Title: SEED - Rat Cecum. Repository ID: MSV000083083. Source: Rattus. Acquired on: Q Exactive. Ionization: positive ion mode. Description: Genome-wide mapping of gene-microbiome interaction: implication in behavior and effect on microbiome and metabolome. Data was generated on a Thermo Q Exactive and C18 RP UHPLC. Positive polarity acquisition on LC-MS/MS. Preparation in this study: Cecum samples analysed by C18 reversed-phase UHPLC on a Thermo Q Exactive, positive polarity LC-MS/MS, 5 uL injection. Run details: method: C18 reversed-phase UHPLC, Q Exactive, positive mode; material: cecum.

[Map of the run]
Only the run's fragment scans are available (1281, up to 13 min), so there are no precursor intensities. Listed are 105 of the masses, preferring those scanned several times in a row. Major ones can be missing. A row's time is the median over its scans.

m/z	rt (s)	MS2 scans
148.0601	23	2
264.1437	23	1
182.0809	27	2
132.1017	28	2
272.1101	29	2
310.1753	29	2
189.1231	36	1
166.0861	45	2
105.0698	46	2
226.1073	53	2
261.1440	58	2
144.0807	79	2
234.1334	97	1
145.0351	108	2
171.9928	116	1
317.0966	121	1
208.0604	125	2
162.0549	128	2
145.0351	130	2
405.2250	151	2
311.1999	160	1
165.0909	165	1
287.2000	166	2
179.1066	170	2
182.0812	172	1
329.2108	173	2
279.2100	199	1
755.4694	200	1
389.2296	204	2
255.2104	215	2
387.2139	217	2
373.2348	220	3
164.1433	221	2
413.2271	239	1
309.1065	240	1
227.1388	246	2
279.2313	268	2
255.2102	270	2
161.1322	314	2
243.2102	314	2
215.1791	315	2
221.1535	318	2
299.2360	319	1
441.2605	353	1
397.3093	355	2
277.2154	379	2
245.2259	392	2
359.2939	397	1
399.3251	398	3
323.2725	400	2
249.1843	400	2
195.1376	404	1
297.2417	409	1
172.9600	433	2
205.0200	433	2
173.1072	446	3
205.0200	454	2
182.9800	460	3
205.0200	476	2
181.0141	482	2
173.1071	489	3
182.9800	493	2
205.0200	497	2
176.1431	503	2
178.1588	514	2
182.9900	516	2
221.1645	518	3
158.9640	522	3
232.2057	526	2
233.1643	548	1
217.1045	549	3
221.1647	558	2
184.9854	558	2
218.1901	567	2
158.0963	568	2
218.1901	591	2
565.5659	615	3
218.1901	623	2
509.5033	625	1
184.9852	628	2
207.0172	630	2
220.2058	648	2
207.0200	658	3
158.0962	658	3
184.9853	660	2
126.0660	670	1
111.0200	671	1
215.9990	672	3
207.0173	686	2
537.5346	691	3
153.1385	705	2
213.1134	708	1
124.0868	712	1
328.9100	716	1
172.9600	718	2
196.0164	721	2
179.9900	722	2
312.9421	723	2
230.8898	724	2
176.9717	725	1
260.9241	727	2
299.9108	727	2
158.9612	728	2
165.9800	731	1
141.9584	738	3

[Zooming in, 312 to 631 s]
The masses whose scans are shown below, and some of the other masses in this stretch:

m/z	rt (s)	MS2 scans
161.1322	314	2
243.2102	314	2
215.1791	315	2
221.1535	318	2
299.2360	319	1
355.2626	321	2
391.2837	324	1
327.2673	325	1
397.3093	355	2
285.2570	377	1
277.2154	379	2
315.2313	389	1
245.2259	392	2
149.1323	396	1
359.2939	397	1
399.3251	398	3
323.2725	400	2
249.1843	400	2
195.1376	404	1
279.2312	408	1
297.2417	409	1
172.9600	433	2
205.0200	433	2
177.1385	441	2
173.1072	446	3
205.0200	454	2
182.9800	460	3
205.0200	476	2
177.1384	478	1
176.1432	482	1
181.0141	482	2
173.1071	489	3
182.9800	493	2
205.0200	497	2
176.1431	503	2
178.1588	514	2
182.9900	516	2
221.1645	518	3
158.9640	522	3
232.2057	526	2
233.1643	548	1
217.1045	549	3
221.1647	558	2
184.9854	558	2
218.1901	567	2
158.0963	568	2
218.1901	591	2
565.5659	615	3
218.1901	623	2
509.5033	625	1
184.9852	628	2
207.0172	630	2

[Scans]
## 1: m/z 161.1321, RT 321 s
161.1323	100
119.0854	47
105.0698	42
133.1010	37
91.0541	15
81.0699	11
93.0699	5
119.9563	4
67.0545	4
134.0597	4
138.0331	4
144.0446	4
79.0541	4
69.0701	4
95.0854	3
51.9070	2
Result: Composition C12H17+; not identified further. (p = 0.99).
Peak assignments:
- 67.0545 C5H7+
- 69.0701 C5H9+
- 79.0541 C6H7+
- 81.0699 C6H9+
- 91.0541 C7H7+
- 93.0699 C7H9+
- 95.0854 C7H11+
- 105.0698 C8H9+
- 119.0854 C9H11+
- 133.1010 C10H13+
- 161.1323 C12H17+ (precursor)

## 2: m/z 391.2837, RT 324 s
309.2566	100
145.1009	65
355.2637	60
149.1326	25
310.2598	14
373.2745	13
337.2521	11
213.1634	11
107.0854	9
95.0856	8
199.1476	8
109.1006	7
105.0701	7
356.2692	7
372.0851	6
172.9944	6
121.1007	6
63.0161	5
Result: [M+H]+ of C24H38O4. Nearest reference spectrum 12-Ketolithocholic acid, CC(CCC(=O)O)C1CCC2C3CCC4CC(O)CCC4(C)C3CC(=O)C12C; the fit is partial, so an isomer is as likely.
Peak assignments:
- 95.0856 C7H11+
- 105.0701 C8H9+
- 107.0854 C8H11+
- 109.1006 C8H13+
- 121.1007 C9H13+
- 145.1009 C11H13+
- 149.1326 C11H17+
- 199.1476 C15H19+
- 213.1634 C16H21+
- 309.2566 C23H33+
- 337.2521 C24H33O+
- 355.2637 C24H35O2+
- 373.2745 C24H37O3+

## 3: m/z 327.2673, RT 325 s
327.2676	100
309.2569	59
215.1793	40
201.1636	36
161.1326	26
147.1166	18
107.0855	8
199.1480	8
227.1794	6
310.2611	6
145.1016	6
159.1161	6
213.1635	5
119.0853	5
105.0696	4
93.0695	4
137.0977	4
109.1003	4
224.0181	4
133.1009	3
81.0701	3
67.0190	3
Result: Composition C23H35O+; not identified further. (p = 1.00).
Structure candidates for C23H34O [M+H]+, most likely first:
- 0.07 C=C1C=CCC23CCC4C(CCC5CC(O)CCC54C)C2CCC13
- 0.06 C#CC(C)C1CCC2C3CC=C4CC(O)CCC4(C)C3CCC12C
- 0.03 CC1CC(O)CC2CCC3=C4CCC5CCCCC5C4=CCC3C12
- 0.84 something else
Peak assignments:
- 81.0701 C6H9+
- 93.0695 C7H9+
- 105.0696 C8H9+
- 107.0855 C8H11+
- 109.1003 C8H13+
- 119.0853 C9H11+
- 133.1009 C10H13+
- 145.1016 C11H13+
- 147.1166 C11H15+
- 159.1161 C12H15+
- 161.1326 C12H17+
- 199.1480 C15H19+
- 201.1636 C15H21+
- 213.1635 C16H21+
- 215.1793 C16H23+
- 227.1794 C17H23+
- 309.2569 C23H33+
- 327.2676 C23H35O+ (precursor)

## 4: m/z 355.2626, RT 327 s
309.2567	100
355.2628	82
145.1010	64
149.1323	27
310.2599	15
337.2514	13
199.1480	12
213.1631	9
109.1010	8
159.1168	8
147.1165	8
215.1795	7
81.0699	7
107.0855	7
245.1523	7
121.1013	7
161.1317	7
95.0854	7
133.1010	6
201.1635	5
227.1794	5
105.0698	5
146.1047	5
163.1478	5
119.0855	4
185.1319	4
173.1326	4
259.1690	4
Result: Appears at about the same time as scan 2, and together they fit one molecule, C24H38O4, as [M+H]+ there and [M+H-2H2O]+ here. That would make the ion C24H35O2+.
Peak assignments:
- 81.0699 C6H9+
- 95.0854 C7H11+
- 105.0698 C8H9+
- 107.0855 C8H11+
- 109.1010 C8H13+
- 119.0855 C9H11+
- 121.1013 C9H13+
- 133.1010 C10H13+
- 145.1010 C11H13+
- 147.1165 C11H15+
- 149.1323 C11H17+
- 159.1168 C12H15+
- 161.1317 C12H17+
- 163.1478 C12H19+
- 173.1326 C13H17+
- 185.1319 C14H17+
- 199.1480 C15H19+
- 201.1635 C15H21+
- 213.1631 C16H21+
- 215.1795 C16H23+
- 227.1794 C17H23+
- 259.1690 C17H23O2+
- 309.2567 C23H33+
- 337.2514 C24H33O+
- 355.2628 C24H35O2+ (precursor)

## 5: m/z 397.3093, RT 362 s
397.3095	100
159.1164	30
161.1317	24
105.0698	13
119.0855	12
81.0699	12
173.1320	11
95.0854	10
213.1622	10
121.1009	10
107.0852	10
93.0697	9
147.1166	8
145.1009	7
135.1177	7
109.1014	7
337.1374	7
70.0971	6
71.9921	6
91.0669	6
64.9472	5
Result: Composition C27H41O2+; not identified further. (p = 1.00).
Peak assignments:
- 81.0699 C6H9+
- 93.0697 C7H9+
- 95.0854 C7H11+
- 105.0698 C8H9+
- 107.0852 C8H11+
- 109.1014 C8H13+
- 119.0855 C9H11+
- 121.1009 C9H13+
- 145.1009 C11H13+
- 147.1166 C11H15+
- 159.1164 C12H15+
- 161.1317 C12H17+
- 173.1320 C13H17+
- 397.3095 C27H41O2+ (precursor)

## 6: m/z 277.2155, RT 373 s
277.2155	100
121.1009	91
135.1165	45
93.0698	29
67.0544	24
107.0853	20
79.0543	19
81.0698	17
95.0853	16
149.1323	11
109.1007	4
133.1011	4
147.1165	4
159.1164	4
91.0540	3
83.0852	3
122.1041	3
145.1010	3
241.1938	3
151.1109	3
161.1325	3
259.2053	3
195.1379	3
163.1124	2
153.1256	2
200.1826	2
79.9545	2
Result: Composition C18H29O2+; not identified further. (p = 1.00).
Peak assignments:
- 67.0544 C5H7+
- 79.0543 C6H7+
- 81.0698 C6H9+
- 93.0698 C7H9+
- 95.0853 C7H11+
- 107.0853 C8H11+
- 109.1007 C8H13+
- 121.1009 C9H13+
- 133.1011 C10H13+
- 135.1165 C10H15+
- 147.1165 C11H15+
- 149.1323 C11H17+
- 277.2155 C18H29O2+ (precursor)

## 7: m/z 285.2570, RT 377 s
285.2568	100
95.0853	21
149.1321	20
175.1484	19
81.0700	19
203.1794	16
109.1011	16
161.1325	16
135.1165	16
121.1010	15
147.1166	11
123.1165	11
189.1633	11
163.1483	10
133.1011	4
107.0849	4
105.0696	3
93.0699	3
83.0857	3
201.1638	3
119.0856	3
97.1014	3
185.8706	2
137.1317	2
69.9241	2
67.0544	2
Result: Composition C21H33+; not identified further. (p = 1.00). Likely class: Steroids and steroid derivatives.
Structure candidates, most likely first:
- 0.46 pregnanediol, CC(O)C1CCC2C3CCC4CC(O)CCC4(C)C3CCC12C as [M+H-2H2O]+
- 0.04 5alpha-pregnene-3beta-ol, C=CC1CCC2C3CCC4CC(O)CCC4(C)C3CCC12C as [M+H-H2O]+
- 0.50 something else
Peak assignments:
- 67.0544 C5H7+
- 81.0700 C6H9+
- 83.0857 C6H11+
- 93.0699 C7H9+
- 95.0853 C7H11+
- 97.1014 C7H13+
- 105.0696 C8H9+
- 107.0849 C8H11+
- 109.1011 C8H13+
- 119.0856 C9H11+
- 121.1010 C9H13+
- 123.1165 C9H15+
- 133.1011 C10H13+
- 135.1165 C10H15+
- 137.1317 C10H17+
- 147.1166 C11H15+
- 149.1321 C11H17+
- 161.1325 C12H17+
- 163.1483 C12H19+
- 175.1484 C13H19+
- 189.1633 C14H21+
- 201.1638 C15H21+
- 203.1794 C15H23+
- 285.2568 C21H33+ (precursor)

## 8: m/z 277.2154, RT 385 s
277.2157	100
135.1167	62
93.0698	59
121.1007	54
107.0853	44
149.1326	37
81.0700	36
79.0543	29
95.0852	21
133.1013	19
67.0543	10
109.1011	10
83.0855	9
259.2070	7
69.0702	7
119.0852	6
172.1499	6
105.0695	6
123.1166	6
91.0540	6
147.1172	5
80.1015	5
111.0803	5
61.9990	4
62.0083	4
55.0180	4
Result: Composition C18H29O2+; not identified further. (p = 1.00).
Peak assignments:
- 55.0180 C3H3O+
- 67.0543 C5H7+
- 69.0702 C5H9+
- 79.0543 C6H7+
- 81.0700 C6H9+
- 83.0855 C6H11+
- 91.0540 C7H7+
- 93.0698 C7H9+
- 95.0852 C7H11+
- 105.0695 C8H9+
- 107.0853 C8H11+
- 109.1011 C8H13+
- 111.0803 C7H11O+
- 119.0852 C9H11+
- 121.1007 C9H13+
- 123.1166 C9H15+
- 133.1013 C10H13+
- 135.1167 C10H15+
- 147.1172 C11H15+
- 149.1326 C11H17+
- 277.2157 C18H29O2+ (precursor)

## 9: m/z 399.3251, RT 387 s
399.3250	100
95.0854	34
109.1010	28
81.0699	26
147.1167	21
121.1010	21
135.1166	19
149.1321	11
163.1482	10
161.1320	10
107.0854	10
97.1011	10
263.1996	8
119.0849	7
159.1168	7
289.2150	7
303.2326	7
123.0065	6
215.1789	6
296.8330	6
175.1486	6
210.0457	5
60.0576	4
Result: Composition C27H43O2+; not identified further. (p = 1.00).
Peak assignments:
- 81.0699 C6H9+
- 95.0854 C7H11+
- 97.1011 C7H13+
- 107.0854 C8H11+
- 109.1010 C8H13+
- 119.0849 C9H11+
- 121.1010 C9H13+
- 135.1166 C10H15+
- 147.1167 C11H15+
- 149.1321 C11H17+
- 159.1168 C12H15+
- 161.1320 C12H17+
- 163.1482 C12H19+
- 175.1486 C13H19+
- 215.1789 C16H23+
- 263.1996 C17H27O2+
- 289.2150 C19H29O2+
- 303.2326 C20H31O2+
- 399.3250 C27H43O2+ (precursor)

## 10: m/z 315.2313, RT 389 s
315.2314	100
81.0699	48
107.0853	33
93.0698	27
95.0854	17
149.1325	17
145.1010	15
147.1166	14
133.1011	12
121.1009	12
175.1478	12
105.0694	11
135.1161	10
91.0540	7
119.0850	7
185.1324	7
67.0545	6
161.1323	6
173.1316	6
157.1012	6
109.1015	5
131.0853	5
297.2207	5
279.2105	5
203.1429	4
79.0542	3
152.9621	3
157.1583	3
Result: Composition C21H31O2+; not identified further. (p = 1.00).
Peak assignments:
- 67.0545 C5H7+
- 79.0542 C6H7+
- 81.0699 C6H9+
- 91.0540 C7H7+
- 93.0698 C7H9+
- 95.0854 C7H11+
- 105.0694 C8H9+
- 107.0853 C8H11+
- 109.1015 C8H13+
- 119.0850 C9H11+
- 121.1009 C9H13+
- 131.0853 C10H11+
- 133.1011 C10H13+
- 135.1161 C10H15+
- 145.1010 C11H13+
- 147.1166 C11H15+
- 149.1325 C11H17+
- 157.1012 C12H13+
- 157.1583 C10H21O+
- 161.1323 C12H17+
- 173.1316 C13H17+
- 175.1478 C13H19+
- 185.1324 C14H17+
- 203.1429 C14H19O+
- 279.2105 C21H27+
- 297.2207 C21H29O+
- 315.2314 C21H31O2+ (precursor)

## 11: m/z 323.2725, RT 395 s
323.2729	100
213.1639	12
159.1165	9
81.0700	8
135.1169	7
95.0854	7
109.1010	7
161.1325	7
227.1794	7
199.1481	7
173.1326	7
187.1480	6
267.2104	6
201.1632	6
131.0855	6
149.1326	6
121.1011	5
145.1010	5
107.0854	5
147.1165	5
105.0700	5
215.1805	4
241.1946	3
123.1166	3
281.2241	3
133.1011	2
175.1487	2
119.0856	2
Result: Composition C24H35+; not identified further. (p = 0.94).
Peak assignments:
- 81.0700 C6H9+
- 95.0854 C7H11+
- 105.0700 C8H9+
- 107.0854 C8H11+
- 109.1010 C8H13+
- 119.0856 C9H11+
- 121.1011 C9H13+
- 123.1166 C9H15+
- 131.0855 C10H11+
- 133.1011 C10H13+
- 135.1169 C10H15+
- 145.1010 C11H13+
- 147.1165 C11H15+
- 149.1326 C11H17+
- 159.1165 C12H15+
- 161.1325 C12H17+
- 173.1326 C13H17+
- 175.1487 C13H19+
- 187.1480 C14H19+
- 199.1481 C15H19+
- 201.1632 C15H21+
- 213.1639 C16H21+
- 227.1794 C17H23+
- 241.1946 C18H25+
- 267.2104 C20H27+
- 323.2729 C24H35+ (precursor)

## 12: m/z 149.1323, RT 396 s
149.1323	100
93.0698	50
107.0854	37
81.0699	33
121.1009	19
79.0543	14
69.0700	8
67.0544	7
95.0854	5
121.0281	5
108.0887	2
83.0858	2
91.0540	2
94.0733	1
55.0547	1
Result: Composition C11H17+; not identified further. (p = 1.00).
Peak assignments:
- 67.0544 C5H7+
- 69.0700 C5H9+
- 79.0543 C6H7+
- 81.0699 C6H9+
- 93.0698 C7H9+
- 95.0854 C7H11+
- 107.0854 C8H11+
- 121.1009 C9H13+
- 149.1323 C11H17+ (precursor)

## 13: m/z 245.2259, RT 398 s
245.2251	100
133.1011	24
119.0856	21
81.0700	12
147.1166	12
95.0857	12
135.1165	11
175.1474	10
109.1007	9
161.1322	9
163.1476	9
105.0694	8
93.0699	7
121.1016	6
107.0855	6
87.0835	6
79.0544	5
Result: Composition C18H29+; not identified further. (p = 1.00).
Peak assignments:
- 79.0544 C6H7+
- 81.0700 C6H9+
- 93.0699 C7H9+
- 95.0857 C7H11+
- 105.0694 C8H9+
- 107.0855 C8H11+
- 109.1007 C8H13+
- 119.0856 C9H11+
- 121.1016 C9H13+
- 133.1011 C10H13+
- 135.1165 C10H15+
- 147.1166 C11H15+
- 161.1322 C12H17+
- 163.1476 C12H19+
- 175.1474 C13H19+
- 245.2251 C18H29+ (precursor)

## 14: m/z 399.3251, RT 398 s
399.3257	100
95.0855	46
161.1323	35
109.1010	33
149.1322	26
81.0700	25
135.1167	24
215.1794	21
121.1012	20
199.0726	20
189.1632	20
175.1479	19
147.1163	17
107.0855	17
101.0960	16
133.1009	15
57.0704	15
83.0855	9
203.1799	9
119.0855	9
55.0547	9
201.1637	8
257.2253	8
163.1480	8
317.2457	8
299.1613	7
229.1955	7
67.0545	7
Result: C27H43O2+; most likely C27H46O4 as [M+H-2H2O]+. No structure assigned. (p = 0.72).
Structure candidates, most likely first:
- 0.21 3beta,7beta-Dihydroxy-5beta-cholestan-26-oic acid, CC(CCCC(C)C1CCC2C3C(O)CC4CC(O)CCC4(C)C3CCC12C)C(=O)O as [M+H-2H2O]+
- 0.20 3-hydroxy-5-cholestenoic acid, CC(CCCC(C)C1CCC2C3CC=C4CC(O)CCC4(C)C3CCC12C)C(=O)O as [M+H-H2O]+
- 0.59 something else
Peak assignments:
- 55.0547 C4H7+
- 57.0704 C4H9+
- 67.0545 C5H7+
- 81.0700 C6H9+
- 83.0855 C6H11+
- 95.0855 C7H11+
- 101.0960 C6H13O+
- 107.0855 C8H11+
- 109.1010 C8H13+
- 119.0855 C9H11+
- 121.1012 C9H13+
- 133.1009 C10H13+
- 135.1167 C10H15+
- 147.1163 C11H15+
- 149.1322 C11H17+
- 161.1323 C12H17+
- 163.1480 C12H19+
- 175.1479 C13H19+
- 189.1632 C14H21+
- 201.1637 C15H21+
- 203.1799 C15H23+
- 215.1794 C16H23+
- 229.1955 C17H25+
- 257.2253 C19H29+
- 399.3257 C27H43O2+ (precursor)

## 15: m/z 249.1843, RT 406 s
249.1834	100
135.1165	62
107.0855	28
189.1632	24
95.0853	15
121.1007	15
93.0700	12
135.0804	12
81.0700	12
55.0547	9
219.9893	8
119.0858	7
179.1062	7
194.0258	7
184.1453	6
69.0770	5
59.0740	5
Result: Composition C16H25O2+; not identified further. (p = 1.00).
Peak assignments:
- 55.0547 C4H7+
- 81.0700 C6H9+
- 93.0700 C7H9+
- 95.0853 C7H11+
- 107.0855 C8H11+
- 119.0858 C9H11+
- 121.1007 C9H13+
- 135.0804 C9H11O+
- 135.1165 C10H15+
- 179.1062 C11H15O2+
- 189.1632 C14H21+
- 249.1834 C16H25O2+ (precursor)

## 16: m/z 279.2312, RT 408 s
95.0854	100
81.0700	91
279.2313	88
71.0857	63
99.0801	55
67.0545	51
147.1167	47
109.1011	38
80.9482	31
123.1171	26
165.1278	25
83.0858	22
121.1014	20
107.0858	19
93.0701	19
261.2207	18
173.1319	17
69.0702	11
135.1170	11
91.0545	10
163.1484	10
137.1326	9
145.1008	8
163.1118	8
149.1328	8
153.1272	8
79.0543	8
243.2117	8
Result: Composition C18H31O2+; not identified further. (p = 1.00).
Peak assignments:
- 67.0545 C5H7+
- 69.0702 C5H9+
- 71.0857 C5H11+
- 79.0543 C6H7+
- 81.0700 C6H9+
- 83.0858 C6H11+
- 91.0545 C7H7+
- 93.0701 C7H9+
- 95.0854 C7H11+
- 99.0801 C6H11O+
- 107.0858 C8H11+
- 109.1011 C8H13+
- 121.1014 C9H13+
- 123.1171 C9H15+
- 135.1170 C10H15+
- 137.1326 C10H17+
- 145.1008 C11H13+
- 147.1167 C11H15+
- 149.1328 C11H17+
- 153.1272 C10H17O+
- 163.1118 C11H15O+
- 163.1484 C12H19+
- 165.1278 C11H17O+
- 261.2207 C18H29O+
- 279.2313 C18H31O2+ (precursor)

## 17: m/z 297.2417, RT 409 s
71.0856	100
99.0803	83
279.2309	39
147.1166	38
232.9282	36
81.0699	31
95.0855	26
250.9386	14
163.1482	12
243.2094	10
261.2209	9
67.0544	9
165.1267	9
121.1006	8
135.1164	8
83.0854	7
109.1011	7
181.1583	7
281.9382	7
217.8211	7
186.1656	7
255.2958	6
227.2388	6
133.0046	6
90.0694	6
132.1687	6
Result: A weak lead: FA 18:2;O, C18H32O3, [M+H]+. (p = 0.66).
Peak assignments:
- 67.0544 C5H7+
- 71.0856 C5H11+
- 81.0699 C6H9+
- 83.0854 C6H11+
- 95.0855 C7H11+
- 99.0803 C6H11O+
- 109.1011 C8H13+
- 121.1006 C9H13+
- 135.1164 C10H15+
- 147.1166 C11H15+
- 163.1482 C12H19+
- 165.1267 C11H17O+
- 181.1583 C12H21O+
- 261.2209 C18H29O+
- 279.2309 C18H31O2+

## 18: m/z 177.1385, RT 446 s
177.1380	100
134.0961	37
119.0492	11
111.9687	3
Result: C11H17N2+; most likely C11H16N2 as [M+H]+. No structure assigned. (p = 0.91).
Structure candidates for C11H16N2 [M+H]+, most likely first:
- 0.18 1-(3-Methylphenyl)piperazine, Cc1cccc(N2CCNCC2)c1
- 0.82 something else
Peak assignments:
- 134.0961 C9H12N+
- 177.1380 C11H17N2+ (precursor)

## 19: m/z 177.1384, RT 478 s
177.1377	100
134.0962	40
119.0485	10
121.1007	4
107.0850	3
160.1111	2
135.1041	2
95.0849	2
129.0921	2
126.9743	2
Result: C11H17N2+; most likely C11H16N2 as [M+H]+. No structure assigned. (p = 0.87).
Structure candidates for C11H16N2 [M+H]+, most likely first:
- 0.20 1-(3-Methylphenyl)piperazine, Cc1cccc(N2CCNCC2)c1
- 0.05 1-(4-methylphenyl)piperazine, Cc1ccc(N2CCNCC2)cc1
- 0.03 Ortho-Methylphenylpiperazine, Cc1ccccc1N1CCNCC1
- 0.03 1-methyl-3-phenylpiperazine, CN1CCNC(c2ccccc2)C1
- 0.69 something else
Peak assignments:
- 95.0849 C7H11+
- 107.0850 C8H11+
- 121.1007 C9H13+
- 134.0962 C9H12N+
- 160.1111 C11H14N+
- 177.1377 C11H17N2+ (precursor)

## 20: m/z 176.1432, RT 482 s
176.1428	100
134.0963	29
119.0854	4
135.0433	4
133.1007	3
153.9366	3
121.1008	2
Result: Composition C12H18N+; not identified further. (p = 1.00).
Peak assignments:
- 119.0854 C9H11+
- 121.1008 C9H13+
- 133.1007 C10H13+
- 134.0963 C9H12N+
- 176.1428 C12H18N+ (precursor)

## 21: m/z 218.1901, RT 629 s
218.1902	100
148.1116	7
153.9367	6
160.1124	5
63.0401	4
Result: C15H24N+; most likely C15H23N as [M+H]+. No structure assigned. (p = 0.78).
Peak assignments:
- 148.1116 C10H14N+
- 160.1124 C11H14N+
- 218.1902 C15H24N+ (precursor)

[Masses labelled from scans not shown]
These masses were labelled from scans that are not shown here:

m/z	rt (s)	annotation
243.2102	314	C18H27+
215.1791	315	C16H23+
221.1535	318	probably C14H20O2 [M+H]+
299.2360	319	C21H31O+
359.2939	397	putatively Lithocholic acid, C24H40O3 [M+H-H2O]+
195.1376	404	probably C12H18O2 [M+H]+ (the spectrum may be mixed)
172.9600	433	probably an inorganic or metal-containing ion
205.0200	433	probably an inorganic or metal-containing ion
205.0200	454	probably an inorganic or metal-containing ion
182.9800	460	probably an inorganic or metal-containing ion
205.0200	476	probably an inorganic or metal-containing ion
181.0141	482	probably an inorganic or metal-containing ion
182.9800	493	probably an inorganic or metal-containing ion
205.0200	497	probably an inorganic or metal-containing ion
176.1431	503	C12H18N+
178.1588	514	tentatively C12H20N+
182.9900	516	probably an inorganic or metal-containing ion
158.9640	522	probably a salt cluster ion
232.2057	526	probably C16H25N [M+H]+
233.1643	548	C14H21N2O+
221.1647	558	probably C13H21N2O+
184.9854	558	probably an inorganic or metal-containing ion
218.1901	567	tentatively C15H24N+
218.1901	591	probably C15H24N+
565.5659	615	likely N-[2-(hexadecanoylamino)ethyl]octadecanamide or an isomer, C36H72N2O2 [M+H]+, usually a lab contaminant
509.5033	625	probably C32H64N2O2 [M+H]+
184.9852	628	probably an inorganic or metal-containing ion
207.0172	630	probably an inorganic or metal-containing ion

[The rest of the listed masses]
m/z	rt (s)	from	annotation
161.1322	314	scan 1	C12H17+
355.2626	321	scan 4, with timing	probably [M+H-2H2O]+ of the molecule that gives 391.2837 (tentatively 12-Ketolithocholic acid or an isomer)
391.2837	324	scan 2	tentatively 12-Ketolithocholic acid or an isomer, C24H38O4 [M+H]+
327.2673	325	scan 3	C23H35O+
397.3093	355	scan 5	C27H41O2+
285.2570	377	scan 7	C21H33+
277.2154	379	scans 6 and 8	C18H29O2+
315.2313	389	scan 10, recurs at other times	C21H31O2+ (perhaps background, or a peak's tail)
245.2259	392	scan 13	C18H29+
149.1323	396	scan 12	C11H17+
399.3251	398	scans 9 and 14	probably C27H46O4 [M+H-2H2O]+
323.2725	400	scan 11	C24H35+
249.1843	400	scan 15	C16H25O2+
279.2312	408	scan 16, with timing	probably [M+H-H2O]+ of the molecule that gives 297.2417 (tentatively FA 18:2;O)
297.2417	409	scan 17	tentatively FA 18:2;O, C18H32O3 [M+H]+
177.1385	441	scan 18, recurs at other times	probably C11H16N2 [M+H]+ (perhaps background, or a peak's tail)
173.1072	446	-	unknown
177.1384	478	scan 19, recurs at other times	probably C11H16N2 [M+H]+ (perhaps background, or a peak's tail)
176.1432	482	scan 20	C12H18N+
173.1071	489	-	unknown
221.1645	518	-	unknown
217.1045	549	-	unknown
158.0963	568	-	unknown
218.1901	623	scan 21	probably C15H23N [M+H]+

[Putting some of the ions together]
- At 324 s, 2 masses probably come from one molecule, tentatively 12-Ketolithocholic acid or an isomer (C24H38O4): 391.2837 [M+H]+ and 355.2626 [M+H-2H2O]+.
- At 409 s, 2 masses probably come from one molecule, tentatively FA 18:2;O (C18H32O3): 297.2417 [M+H]+ and 279.2312 [M+H-H2O]+.